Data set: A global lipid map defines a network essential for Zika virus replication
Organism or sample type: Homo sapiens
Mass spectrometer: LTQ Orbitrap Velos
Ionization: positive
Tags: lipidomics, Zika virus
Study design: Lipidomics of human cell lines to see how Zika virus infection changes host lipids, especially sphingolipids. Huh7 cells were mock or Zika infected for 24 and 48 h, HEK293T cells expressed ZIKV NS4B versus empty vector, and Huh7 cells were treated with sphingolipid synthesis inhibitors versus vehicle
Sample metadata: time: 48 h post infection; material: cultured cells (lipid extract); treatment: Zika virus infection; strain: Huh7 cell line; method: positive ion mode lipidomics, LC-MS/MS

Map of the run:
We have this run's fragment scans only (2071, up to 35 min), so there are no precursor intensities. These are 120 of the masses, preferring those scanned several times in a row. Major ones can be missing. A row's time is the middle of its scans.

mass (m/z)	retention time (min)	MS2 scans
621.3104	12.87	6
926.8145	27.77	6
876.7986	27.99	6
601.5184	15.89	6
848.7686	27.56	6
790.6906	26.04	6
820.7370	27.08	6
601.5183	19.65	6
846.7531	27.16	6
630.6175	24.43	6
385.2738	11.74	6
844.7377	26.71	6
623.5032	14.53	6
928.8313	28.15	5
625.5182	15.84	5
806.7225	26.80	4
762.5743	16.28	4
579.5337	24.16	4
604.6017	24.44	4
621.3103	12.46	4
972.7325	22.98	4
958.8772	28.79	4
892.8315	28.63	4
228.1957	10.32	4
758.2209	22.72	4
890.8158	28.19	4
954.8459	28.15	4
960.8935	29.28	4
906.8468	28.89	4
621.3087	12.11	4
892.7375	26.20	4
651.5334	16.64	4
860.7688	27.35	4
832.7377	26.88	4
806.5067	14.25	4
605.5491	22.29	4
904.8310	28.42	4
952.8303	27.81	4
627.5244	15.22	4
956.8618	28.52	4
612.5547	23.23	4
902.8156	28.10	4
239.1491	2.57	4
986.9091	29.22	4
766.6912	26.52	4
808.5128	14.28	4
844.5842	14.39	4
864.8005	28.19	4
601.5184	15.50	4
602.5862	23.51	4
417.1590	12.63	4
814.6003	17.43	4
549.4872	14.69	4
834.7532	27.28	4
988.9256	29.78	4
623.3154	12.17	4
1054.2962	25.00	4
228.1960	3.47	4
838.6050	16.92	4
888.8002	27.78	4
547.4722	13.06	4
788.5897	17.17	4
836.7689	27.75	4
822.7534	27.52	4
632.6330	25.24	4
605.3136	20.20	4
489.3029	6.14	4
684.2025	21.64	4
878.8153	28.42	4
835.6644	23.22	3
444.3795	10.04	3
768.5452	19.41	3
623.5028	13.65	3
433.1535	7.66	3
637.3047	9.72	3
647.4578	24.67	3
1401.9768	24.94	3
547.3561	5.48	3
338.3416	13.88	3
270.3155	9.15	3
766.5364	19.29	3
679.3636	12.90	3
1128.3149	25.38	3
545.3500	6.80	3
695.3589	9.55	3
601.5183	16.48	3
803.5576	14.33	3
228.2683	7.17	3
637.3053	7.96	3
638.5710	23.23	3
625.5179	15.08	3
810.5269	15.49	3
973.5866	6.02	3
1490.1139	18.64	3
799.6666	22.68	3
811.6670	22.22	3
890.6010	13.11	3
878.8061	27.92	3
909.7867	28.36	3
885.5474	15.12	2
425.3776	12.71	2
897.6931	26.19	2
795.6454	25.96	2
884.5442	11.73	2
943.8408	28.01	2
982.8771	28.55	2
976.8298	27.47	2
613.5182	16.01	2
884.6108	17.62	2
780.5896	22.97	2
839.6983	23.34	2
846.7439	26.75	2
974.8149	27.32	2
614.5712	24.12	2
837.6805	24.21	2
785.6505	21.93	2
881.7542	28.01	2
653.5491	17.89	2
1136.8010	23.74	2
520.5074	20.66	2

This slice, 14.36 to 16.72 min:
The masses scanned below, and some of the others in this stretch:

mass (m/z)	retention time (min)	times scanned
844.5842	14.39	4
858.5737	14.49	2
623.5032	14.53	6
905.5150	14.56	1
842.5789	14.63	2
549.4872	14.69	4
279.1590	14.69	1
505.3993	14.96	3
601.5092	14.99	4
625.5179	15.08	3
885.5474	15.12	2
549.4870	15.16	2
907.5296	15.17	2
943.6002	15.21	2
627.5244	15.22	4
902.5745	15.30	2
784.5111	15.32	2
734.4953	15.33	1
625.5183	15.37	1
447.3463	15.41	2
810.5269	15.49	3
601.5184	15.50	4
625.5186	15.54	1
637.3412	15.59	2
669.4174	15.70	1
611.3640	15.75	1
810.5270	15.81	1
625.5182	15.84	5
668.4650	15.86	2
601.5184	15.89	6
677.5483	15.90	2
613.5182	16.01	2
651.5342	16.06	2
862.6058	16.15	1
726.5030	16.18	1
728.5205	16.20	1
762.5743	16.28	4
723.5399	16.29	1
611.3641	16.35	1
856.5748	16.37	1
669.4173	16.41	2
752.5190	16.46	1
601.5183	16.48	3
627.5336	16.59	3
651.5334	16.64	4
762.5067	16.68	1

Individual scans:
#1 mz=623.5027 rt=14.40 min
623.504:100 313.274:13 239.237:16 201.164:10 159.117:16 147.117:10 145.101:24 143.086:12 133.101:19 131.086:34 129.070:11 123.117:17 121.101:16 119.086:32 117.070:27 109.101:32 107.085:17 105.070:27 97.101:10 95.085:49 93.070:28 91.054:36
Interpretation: C41H67O4+; most likely C41H68O5 as [M+H-H2O]+. No structure assigned. Class: Glycerolipids.
Peak assignments:
  91.054: C7H7+
  93.070: C7H9+
  95.085: C7H11+
  97.101: C7H13+
  105.070: C8H9+
  107.085: C8H11+
  109.101: C8H13+
  117.070: C9H9+
  119.086: C9H11+
  121.101: C9H13+
  123.117: C9H15+
  129.070: C10H9+
  131.086: C10H11+
  133.101: C10H13+
  143.086: C11H11+
  145.101: C11H13+
  147.117: C11H15+
  159.117: C12H15+
  201.164: C15H21+
  239.237: C16H31O+
  313.274: C19H37O3+
  623.504: precursor

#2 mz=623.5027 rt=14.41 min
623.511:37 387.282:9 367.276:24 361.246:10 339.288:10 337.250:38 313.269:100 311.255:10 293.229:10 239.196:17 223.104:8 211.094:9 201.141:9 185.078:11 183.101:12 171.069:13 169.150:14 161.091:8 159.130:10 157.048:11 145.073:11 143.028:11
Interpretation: The ion is C41H67O4+. A better scan would help confirm this. Much of the strong signal is not assigned to this ion.

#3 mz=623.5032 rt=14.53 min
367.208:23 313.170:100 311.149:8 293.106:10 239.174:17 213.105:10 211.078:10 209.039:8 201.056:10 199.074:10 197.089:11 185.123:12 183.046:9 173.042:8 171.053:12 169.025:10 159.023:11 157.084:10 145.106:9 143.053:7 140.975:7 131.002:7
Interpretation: The ion is C41H67O4+. A better scan would help confirm this. Much of the strong signal is not assigned to this ion.

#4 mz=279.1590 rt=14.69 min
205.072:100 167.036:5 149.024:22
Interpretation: Ion formula probably C16H23O4+. Much of the strong signal is not assigned to this ion.

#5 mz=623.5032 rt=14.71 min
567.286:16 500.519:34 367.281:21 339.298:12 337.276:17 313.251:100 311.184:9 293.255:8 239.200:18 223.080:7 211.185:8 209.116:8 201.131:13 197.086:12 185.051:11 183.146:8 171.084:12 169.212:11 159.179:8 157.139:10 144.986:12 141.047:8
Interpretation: The ion is C41H67O4+. A better scan would help confirm this.

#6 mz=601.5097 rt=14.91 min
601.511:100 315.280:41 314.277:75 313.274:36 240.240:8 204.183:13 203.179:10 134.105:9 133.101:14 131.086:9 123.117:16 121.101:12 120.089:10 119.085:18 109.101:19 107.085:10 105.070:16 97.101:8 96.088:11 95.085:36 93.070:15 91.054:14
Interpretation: By mass alone: 133.101 C10H13+, 131.086 C10H11+, 123.117 C9H15+, 121.101 C9H13+, 119.085 C9H11+, 109.101 C8H13+, 107.085 C8H11+, 105.070 C8H9+, 97.101 C7H13+, 95.085 C7H11+, 93.070 C7H9+, 91.054 C7H7+. Often a marker: 91.054 (benzyl or tropylium); isomers are possible. No confident formula. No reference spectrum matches.

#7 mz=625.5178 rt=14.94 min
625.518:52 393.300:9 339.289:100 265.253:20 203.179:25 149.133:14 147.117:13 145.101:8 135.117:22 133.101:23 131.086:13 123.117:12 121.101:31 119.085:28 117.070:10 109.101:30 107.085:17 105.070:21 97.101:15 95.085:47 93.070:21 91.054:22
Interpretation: C41H69O4+; most likely C41H70O5 as [M+H-H2O]+. No structure assigned. Class: Glycerolipids.
Peak assignments:
  91.054: C7H7+
  93.070: C7H9+
  95.085: C7H11+
  97.101: C7H13+
  105.070: C8H9+
  107.085: C8H11+
  109.101: C8H13+
  117.070: C9H9+
  119.085: C9H11+
  121.101: C9H13+
  123.117: C9H15+
  131.086: C10H11+
  133.101: C10H13+
  135.117: C10H15+
  145.101: C11H13+
  147.117: C11H15+
  149.133: C11H17+
  203.179: C15H23+
  265.253: C18H33O+
  339.289: C21H39O3+
  393.300: C24H41O4+
  625.518: precursor

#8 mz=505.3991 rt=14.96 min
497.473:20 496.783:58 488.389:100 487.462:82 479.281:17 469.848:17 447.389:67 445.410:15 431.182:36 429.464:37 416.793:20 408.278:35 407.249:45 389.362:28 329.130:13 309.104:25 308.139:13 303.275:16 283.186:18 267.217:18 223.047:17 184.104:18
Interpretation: Ion formula probably C30H53N2O4+. A better scan would help confirm this. Much of the strong signal is not assigned to this ion.

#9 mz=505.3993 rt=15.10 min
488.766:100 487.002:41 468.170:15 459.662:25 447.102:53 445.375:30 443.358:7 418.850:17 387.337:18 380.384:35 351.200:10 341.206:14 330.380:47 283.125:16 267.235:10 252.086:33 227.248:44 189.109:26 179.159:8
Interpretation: Ion formula probably C30H53N2O4+. A better scan would help confirm this.

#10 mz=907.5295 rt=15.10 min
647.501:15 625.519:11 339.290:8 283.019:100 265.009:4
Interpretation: C47H81NaO13P+; most likely C47H81O13P as [M+Na]+. No structure assigned. Class: Glycerophospholipids.
Peak assignments:
  265.009: C6H11NaO8P+
  283.019: C6H13NaO9P+
  339.290: C21H39O3+
  625.519: C41H69O4+

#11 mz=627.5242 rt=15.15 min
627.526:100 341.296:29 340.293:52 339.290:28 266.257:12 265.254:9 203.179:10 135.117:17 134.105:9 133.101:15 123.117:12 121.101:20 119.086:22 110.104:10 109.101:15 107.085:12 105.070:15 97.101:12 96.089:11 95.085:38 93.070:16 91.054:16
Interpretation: Ion formula probably C41H69O4+. The selected precursor is its M+2 isotope peak.

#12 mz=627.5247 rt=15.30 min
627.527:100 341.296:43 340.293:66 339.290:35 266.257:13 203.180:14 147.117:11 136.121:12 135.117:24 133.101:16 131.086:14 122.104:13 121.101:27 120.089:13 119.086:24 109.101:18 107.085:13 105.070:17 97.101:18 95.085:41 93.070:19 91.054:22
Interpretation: Ion formula probably C41H69O4+. The selected precursor is its M+2 isotope peak.

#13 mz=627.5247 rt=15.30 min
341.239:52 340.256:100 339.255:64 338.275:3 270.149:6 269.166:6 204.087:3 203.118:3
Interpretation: Ion formula probably C41H69O4+. The selected precursor is its M+2 isotope peak.

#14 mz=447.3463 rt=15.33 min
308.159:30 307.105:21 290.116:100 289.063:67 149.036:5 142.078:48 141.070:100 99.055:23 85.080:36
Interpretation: Ion formula probably C28H47O4+. A better scan would help confirm this. Much of the strong signal is not assigned to this ion.

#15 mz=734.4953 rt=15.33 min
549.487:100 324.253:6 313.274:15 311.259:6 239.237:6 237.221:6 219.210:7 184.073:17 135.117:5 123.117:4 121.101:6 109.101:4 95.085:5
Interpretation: Level 3: PS 32:1 | C38H72NO10P | [M+H]+. Sum composition; the individual chains are not resolved.
Peak assignments:
  95.085: C7H11+
  121.101: C9H13+
  135.117: C10H15+
  219.210: C16H27+
  237.221: C16H29O+
  239.237: C16H31O+
  311.259: C19H35O3+
  313.274: C19H37O3+
  324.253: C19H34NO3+
  549.487: C35H65O4+

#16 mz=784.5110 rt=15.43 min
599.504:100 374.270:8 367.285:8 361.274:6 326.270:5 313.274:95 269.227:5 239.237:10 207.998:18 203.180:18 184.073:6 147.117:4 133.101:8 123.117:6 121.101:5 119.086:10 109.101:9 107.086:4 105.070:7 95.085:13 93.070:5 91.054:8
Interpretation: Level 3: PS 36:4 | C42H74NO10P | [M+H]+.
Peak assignments:
  91.054: C7H7+
  93.070: C7H9+
  95.085: C7H11+
  105.070: C8H9+
  107.086: C8H11+
  109.101: C8H13+
  119.086: C9H11+
  121.101: C9H13+
  123.117: C9H15+
  133.101: C10H13+
  147.117: C11H15+
  203.180: C15H23+
  239.237: C16H31O+
  269.227: C20H29+
  313.274: C19H37O3+
  326.270: C19H36NO3+
  361.274: C23H37O3+
  367.285: C22H39O4+
  374.270: C23H36NO3+
  599.504: C39H67O4+

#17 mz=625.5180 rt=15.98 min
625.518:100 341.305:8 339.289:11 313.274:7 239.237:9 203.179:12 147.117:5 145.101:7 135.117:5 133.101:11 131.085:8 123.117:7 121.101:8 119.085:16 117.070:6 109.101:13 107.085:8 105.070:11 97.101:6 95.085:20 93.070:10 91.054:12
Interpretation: C41H69O4+; most likely C41H70O5 as [M+H-H2O]+. No structure assigned. Class: Glycerolipids.
Peak assignments:
  91.054: C7H7+
  93.070: C7H9+
  95.085: C7H11+
  97.101: C7H13+
  105.070: C8H9+
  107.085: C8H11+
  109.101: C8H13+
  117.070: C9H9+
  119.085: C9H11+
  121.101: C9H13+
  123.117: C9H15+
  131.085: C10H11+
  133.101: C10H13+
  135.117: C10H15+
  145.101: C11H13+
  147.117: C11H15+
  203.179: C15H23+
  239.237: C16H31O+
  313.274: C19H37O3+
  339.289: C21H39O3+
  341.305: C21H41O3+
  625.518: precursor

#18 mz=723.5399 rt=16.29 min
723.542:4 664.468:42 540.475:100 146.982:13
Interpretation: [M+Na]+ of SM 34:2;O2, C39H77N2O6P.
Peak assignments:
  146.982: C2H5NaO4P+
  664.468: C36H68NNaO6P+ loss of C3H9N
  723.542: precursor

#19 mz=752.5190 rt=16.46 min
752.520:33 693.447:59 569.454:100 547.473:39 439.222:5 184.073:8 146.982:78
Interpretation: C40H76NNaO8P+; most likely C40H76NO8P as [M+Na]+. No structure assigned. Class: Glycerophospholipids.
Peak assignments:
  146.982: C2H5NaO4P+
  439.222: C21H37NaO6P+
  547.473: C35H63O4+
  693.447: C37H67NaO8P+ loss of C3H9N
  752.520: precursor

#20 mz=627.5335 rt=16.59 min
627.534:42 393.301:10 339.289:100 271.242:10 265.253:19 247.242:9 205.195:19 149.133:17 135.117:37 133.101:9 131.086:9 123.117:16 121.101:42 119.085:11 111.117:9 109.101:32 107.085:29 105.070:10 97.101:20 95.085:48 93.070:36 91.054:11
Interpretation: C41H71O4+; most likely C41H72O5 as [M+H-H2O]+. No structure assigned. Class: Glycerolipids.
Peak assignments:
  91.054: C7H7+
  93.070: C7H9+
  95.085: C7H11+
  97.101: C7H13+
  105.070: C8H9+
  107.085: C8H11+
  109.101: C8H13+
  111.117: C8H15+
  119.085: C9H11+
  121.101: C9H13+
  123.117: C9H15+
  131.086: C10H11+
  133.101: C10H13+
  135.117: C10H15+
  149.133: C11H17+
  205.195: C15H25+
  247.242: C18H31+
  265.253: C18H33O+
  271.242: C20H31+
  339.289: C21H39O3+
  393.301: C24H41O4+
  627.534: precursor

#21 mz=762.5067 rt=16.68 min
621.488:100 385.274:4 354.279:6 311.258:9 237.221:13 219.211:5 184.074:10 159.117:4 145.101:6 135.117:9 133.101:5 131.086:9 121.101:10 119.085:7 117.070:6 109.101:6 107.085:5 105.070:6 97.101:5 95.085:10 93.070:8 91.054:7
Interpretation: The ion is C43H73NO8P+. Class: Glycerophospholipids.
Peak assignments:
  91.054: C7H7+
  93.070: C7H9+
  95.085: C7H11+
  97.101: C7H13+
  105.070: C8H9+
  107.085: C8H11+
  109.101: C8H13+
  117.070: C9H9+
  119.085: C9H11+
  121.101: C9H13+
  131.086: C10H11+
  133.101: C10H13+
  135.117: C10H15+
  145.101: C11H13+
  159.117: C12H15+
  184.074: C5H15NO4P+
  219.211: C16H27+
  237.221: C16H29O+
  311.258: C19H35O3+
  354.279: C24H36NO+
  385.274: C25H37O3+
  621.488: C41H65O4+

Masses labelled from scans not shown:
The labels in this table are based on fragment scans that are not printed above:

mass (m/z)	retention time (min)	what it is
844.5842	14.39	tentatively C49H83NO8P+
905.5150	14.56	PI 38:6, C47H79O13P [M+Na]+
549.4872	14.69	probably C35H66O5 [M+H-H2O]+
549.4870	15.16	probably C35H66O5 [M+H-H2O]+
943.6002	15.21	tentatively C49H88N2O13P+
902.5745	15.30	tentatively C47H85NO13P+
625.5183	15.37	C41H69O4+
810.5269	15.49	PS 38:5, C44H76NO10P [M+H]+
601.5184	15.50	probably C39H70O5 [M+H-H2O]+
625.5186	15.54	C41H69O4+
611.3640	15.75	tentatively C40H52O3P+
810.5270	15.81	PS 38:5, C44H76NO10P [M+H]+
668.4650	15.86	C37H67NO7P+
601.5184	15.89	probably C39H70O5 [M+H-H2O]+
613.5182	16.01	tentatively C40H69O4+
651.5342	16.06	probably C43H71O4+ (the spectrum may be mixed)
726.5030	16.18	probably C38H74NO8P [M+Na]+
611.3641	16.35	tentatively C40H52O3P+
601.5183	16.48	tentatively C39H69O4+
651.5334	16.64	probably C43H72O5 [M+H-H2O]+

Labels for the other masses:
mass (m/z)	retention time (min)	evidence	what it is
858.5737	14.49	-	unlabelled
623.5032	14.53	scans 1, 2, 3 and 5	probably C41H68O5 [M+H-H2O]+
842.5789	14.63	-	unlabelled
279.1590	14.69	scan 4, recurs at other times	tentatively C16H23O4+ (the spectrum may be mixed) (perhaps background, or a peak's tail)
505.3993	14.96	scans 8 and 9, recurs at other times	tentatively C30H53N2O4+ (the spectrum may be mixed) (perhaps background, or a peak's tail)
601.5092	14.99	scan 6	unlabelled
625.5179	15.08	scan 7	probably C41H70O5 [M+H-H2O]+
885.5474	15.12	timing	probably [M+H]+ of the molecule that gives 907.5296 (C47H81O13P)
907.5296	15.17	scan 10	probably C47H81O13P [M+Na]+
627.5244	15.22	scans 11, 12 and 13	perhaps an isotope peak of C41H69O4+
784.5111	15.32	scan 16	PS 36:4, C42H74NO10P [M+H]+
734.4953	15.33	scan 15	PS 32:1, C38H72NO10P [M+H]+
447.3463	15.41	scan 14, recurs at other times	tentatively C28H47O4+ (the spectrum may be mixed) (perhaps background, or a peak's tail)
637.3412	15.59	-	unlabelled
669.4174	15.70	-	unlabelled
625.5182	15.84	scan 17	probably C41H70O5 [M+H-H2O]+
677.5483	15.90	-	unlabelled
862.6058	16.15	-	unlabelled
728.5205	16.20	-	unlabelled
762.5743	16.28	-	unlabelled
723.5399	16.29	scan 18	SM 34:2;O2, C39H77N2O6P [M+Na]+
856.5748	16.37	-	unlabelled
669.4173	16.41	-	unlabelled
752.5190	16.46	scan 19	probably C40H76NO8P [M+Na]+
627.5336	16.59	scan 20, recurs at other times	probably C41H72O5 [M+H-H2O]+ (perhaps background, or a peak's tail)
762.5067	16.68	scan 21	C43H73NO8P+

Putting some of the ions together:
- At 15.17 min, 2 masses probably come from one molecule, C47H81O13P: 907.5296 [M+Na]+ and 885.5474 [M+H]+.